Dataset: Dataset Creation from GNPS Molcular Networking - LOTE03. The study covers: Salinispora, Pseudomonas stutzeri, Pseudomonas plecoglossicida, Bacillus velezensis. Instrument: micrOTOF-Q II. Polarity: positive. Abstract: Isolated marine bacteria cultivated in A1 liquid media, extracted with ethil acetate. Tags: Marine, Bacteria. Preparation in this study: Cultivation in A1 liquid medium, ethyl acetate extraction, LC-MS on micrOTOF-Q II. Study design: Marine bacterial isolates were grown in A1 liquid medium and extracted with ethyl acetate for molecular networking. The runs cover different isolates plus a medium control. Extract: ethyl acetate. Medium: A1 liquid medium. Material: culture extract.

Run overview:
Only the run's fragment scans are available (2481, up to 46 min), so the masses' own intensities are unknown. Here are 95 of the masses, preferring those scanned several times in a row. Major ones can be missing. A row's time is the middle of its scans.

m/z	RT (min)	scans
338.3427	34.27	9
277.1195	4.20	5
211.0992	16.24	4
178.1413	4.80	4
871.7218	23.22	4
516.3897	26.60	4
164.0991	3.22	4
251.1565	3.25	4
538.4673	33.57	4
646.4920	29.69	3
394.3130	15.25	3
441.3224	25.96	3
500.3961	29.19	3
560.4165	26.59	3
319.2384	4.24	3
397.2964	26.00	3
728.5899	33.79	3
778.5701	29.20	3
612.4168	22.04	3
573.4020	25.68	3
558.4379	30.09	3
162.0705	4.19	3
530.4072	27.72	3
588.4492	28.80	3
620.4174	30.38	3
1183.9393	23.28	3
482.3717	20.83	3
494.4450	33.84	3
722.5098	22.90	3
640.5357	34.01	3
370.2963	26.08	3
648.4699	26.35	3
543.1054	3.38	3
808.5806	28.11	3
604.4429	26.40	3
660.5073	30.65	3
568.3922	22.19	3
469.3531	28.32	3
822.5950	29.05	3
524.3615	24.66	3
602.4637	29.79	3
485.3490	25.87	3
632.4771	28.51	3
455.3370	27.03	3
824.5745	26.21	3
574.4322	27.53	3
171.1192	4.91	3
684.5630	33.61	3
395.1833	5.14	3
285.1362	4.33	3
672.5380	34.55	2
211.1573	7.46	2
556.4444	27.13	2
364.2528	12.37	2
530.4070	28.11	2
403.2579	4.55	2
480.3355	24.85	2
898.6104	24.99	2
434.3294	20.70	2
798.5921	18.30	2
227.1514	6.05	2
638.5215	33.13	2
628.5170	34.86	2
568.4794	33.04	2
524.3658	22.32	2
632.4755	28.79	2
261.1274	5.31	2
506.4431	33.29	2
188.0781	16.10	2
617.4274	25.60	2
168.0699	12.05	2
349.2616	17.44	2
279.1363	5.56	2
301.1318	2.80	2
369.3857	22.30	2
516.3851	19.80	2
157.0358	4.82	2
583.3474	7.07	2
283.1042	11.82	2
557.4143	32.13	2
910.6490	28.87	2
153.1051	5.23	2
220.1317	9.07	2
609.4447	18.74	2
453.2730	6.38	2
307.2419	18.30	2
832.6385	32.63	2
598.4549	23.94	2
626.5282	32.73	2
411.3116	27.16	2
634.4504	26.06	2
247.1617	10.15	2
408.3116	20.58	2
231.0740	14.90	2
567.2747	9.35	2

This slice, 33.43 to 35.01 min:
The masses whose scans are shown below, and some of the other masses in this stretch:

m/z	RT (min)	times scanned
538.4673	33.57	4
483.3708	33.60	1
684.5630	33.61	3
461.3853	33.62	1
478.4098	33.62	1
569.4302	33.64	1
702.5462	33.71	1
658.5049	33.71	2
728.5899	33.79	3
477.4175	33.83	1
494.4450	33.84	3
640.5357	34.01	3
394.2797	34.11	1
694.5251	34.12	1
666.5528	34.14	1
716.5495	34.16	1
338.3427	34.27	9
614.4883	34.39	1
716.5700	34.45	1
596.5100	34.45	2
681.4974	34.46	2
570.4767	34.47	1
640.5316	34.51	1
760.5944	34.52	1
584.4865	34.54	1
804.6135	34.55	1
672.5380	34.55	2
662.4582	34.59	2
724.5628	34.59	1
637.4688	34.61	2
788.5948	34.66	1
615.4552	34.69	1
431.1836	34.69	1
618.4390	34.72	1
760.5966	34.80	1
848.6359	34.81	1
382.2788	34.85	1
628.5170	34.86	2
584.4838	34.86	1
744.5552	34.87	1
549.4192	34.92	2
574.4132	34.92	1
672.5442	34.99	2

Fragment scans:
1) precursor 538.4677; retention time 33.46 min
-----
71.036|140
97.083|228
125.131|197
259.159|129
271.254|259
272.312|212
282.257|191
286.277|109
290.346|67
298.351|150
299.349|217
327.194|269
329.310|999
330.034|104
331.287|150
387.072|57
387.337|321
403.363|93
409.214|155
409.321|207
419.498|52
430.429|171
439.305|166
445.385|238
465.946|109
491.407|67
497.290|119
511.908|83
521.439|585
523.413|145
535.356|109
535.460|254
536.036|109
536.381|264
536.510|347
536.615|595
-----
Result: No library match. No confident formula. Neutral losses: NH3 to 521.439. Fragments with one fitting formula: 125.131 C9H17+.

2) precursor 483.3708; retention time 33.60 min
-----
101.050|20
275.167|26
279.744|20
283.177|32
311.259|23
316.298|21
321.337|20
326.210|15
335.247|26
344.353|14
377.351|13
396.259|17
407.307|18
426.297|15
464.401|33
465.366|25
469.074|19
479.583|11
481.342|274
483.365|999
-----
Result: Ion formula C26H52NaO6+; adduct and structure open. This ion alone may not settle the call.

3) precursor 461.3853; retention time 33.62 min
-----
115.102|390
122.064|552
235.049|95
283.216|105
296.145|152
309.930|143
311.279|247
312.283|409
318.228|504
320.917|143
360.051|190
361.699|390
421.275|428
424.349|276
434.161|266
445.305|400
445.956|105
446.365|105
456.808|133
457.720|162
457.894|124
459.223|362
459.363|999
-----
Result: Ion formula C26H53O6+; adduct and structure open. This ion alone may not settle the call. Some main peaks are unassigned, so the spectrum may be mixed.

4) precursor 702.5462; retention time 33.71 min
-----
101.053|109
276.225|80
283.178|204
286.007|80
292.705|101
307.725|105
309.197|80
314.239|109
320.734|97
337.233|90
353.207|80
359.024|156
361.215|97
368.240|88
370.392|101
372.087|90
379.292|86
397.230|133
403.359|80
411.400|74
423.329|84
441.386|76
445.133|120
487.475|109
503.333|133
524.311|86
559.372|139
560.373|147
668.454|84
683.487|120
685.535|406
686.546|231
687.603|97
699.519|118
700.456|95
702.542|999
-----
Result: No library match. Ranked ion formulas (unconfirmed): C39H77NO7P+ 0.31.

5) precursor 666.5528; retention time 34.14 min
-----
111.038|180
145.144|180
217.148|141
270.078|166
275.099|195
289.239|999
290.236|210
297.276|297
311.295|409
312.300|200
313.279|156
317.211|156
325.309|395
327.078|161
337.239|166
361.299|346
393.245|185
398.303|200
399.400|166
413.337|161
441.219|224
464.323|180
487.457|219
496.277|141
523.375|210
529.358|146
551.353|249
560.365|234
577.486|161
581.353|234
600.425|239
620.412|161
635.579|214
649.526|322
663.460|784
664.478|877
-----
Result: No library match. No confident formula. Neutral losses: NH3 to 649.526. Fragments with one fitting formula: 145.144 C6H17N4+.

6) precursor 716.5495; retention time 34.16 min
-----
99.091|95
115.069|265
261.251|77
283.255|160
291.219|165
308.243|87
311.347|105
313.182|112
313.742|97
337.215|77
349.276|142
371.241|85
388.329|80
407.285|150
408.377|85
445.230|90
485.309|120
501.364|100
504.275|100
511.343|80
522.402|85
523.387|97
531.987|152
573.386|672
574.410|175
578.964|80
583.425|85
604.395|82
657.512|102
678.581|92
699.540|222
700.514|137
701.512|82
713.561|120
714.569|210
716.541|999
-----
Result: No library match. No confident formula. Fragments with one fitting formula: 99.091 C5H11N2+.

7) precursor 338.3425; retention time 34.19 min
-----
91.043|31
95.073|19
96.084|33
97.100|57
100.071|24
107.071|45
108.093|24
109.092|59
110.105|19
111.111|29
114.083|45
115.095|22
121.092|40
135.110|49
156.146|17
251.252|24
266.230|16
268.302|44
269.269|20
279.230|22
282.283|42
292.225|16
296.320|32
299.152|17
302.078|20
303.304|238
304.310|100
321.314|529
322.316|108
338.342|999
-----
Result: Fragments: 321.314 C22H41O+, 303.304 C22H39+, 97.100 C7H13+. Ion formula probably C22H44NO+.

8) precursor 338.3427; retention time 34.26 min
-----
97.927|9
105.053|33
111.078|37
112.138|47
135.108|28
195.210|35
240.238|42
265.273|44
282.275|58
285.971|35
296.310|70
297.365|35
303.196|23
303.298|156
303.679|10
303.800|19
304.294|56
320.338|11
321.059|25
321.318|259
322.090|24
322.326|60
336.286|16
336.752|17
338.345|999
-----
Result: Assigned product ions: 321.318 C22H41O+, 195.210 C14H27+. Ion formula probably C22H44NO+.

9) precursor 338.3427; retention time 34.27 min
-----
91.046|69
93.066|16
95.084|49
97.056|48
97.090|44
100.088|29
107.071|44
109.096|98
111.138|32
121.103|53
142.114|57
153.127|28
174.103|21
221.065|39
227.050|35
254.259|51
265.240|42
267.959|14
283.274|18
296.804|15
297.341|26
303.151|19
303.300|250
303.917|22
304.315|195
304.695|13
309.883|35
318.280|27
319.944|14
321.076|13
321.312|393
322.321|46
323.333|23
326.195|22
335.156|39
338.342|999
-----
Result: Fragments: 321.312 C22H41O+, 153.127 C10H17O+, 121.103 C9H13+, 95.084 C7H11+. Ion formula probably C22H44NO+.

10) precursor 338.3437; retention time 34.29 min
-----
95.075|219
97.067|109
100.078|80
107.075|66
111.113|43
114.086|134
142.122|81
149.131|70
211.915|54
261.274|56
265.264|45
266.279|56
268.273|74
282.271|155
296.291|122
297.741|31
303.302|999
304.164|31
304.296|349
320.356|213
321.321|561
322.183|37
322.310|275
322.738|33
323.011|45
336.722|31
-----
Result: Peaks explained: 322.310 C21H40NO+, 303.302 C22H39+. Ion formula probably C22H44NO+.

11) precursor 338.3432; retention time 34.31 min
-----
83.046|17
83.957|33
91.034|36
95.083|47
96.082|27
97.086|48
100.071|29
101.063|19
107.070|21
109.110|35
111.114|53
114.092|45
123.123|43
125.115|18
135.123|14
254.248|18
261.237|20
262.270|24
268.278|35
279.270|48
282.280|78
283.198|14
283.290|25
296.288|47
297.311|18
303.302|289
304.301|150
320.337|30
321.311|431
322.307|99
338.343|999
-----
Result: Ion formula probably C22H44NO+.

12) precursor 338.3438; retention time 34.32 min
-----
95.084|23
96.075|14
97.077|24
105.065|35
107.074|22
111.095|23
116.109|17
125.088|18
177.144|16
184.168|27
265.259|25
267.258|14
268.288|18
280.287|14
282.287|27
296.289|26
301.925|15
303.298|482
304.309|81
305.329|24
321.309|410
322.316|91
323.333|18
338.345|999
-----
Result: Fragment formulas: 184.168 C11H22NO+, 95.084 C7H11+. Ion formula probably C22H44NO+.

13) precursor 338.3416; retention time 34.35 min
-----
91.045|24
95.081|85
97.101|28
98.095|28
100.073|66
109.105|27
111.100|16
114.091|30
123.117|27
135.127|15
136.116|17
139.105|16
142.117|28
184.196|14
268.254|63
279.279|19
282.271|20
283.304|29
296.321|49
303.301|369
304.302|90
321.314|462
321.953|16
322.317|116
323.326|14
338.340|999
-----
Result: Assigned ions: 321.314 C22H41O+, 114.091 C6H12NO+. Ion formula probably C22H44NO+.

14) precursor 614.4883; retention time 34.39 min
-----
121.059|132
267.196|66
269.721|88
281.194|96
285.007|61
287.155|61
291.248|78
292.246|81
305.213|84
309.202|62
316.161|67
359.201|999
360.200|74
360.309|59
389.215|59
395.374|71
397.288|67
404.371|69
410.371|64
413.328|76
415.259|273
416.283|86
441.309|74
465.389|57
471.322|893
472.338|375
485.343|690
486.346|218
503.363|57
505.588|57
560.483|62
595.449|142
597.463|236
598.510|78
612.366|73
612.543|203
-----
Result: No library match. Ranked ion formulas (unconfirmed): C37H64N3O4+ 0.38. Neutral losses: NH3 to 597.463.

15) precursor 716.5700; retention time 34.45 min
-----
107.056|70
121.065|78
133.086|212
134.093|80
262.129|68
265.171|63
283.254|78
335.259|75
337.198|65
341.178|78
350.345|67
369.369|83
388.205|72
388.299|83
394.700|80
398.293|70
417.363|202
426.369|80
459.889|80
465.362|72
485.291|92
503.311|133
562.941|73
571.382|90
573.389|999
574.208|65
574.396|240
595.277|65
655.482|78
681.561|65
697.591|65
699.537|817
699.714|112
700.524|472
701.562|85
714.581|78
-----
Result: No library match. Ranked ion formulas (unconfirmed): C40H79NO7P+ 0.08. Neutral losses: NH3 to 699.537.

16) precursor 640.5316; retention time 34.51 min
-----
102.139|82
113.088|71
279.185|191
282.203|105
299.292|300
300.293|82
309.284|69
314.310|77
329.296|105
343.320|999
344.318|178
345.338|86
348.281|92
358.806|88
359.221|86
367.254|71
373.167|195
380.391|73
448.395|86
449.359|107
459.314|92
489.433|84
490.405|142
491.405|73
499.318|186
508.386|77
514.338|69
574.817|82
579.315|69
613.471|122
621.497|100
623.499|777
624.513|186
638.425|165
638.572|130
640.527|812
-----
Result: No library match. Ranked ion formulas (unconfirmed): C41H70NO4+ 0.28. Neutral losses: NH3 to 623.499.

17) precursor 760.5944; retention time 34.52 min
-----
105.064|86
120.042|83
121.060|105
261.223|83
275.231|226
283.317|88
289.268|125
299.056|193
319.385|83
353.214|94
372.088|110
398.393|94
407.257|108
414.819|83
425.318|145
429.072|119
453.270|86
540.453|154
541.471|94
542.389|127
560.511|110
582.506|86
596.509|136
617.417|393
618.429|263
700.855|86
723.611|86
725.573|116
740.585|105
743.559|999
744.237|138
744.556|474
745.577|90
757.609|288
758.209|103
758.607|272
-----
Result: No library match. No confident formula. Neutral losses: HF to 740.585. Fragments with one fitting formula: 105.064 C3H9N2O2+.

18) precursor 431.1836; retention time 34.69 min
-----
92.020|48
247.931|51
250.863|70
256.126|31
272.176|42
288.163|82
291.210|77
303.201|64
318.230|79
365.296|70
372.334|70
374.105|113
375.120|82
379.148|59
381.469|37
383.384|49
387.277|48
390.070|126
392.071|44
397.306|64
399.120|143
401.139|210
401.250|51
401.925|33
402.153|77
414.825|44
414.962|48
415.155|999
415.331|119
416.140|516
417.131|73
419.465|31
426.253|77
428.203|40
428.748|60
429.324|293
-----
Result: Ion formula probably C26H27N2O2S+. This scan alone may not settle the call.

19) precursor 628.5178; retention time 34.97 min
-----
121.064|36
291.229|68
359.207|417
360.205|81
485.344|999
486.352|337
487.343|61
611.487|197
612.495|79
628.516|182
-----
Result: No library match. Ranked ion formulas (unconfirmed): C36H70NO7+ 0.40. Neutral losses: NH3 to 611.487.

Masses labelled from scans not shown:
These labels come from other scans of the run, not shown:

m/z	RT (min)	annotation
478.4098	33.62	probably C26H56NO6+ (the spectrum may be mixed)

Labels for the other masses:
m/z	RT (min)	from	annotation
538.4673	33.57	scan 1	unknown
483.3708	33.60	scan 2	probably C26H52NaO6+
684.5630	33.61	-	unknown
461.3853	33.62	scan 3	probably C26H53O6+ (the spectrum may be mixed)
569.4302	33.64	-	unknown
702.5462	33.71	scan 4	unknown
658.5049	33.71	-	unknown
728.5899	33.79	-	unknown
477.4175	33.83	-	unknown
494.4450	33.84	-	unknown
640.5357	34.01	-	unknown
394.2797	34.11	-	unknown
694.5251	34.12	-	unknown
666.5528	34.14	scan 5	unknown
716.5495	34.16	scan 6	unknown
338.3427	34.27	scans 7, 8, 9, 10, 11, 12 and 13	tentatively C22H44NO+
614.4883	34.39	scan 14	unknown
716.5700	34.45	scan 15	unknown
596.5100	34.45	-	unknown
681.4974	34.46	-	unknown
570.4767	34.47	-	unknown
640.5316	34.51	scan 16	unknown
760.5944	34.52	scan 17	unknown
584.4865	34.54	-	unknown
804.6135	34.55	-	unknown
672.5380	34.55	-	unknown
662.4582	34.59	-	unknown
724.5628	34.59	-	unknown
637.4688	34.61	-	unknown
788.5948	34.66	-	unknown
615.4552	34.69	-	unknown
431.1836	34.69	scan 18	tentatively C26H27N2O2S+
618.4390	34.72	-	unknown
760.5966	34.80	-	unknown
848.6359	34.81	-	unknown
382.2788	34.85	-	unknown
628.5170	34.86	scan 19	unknown
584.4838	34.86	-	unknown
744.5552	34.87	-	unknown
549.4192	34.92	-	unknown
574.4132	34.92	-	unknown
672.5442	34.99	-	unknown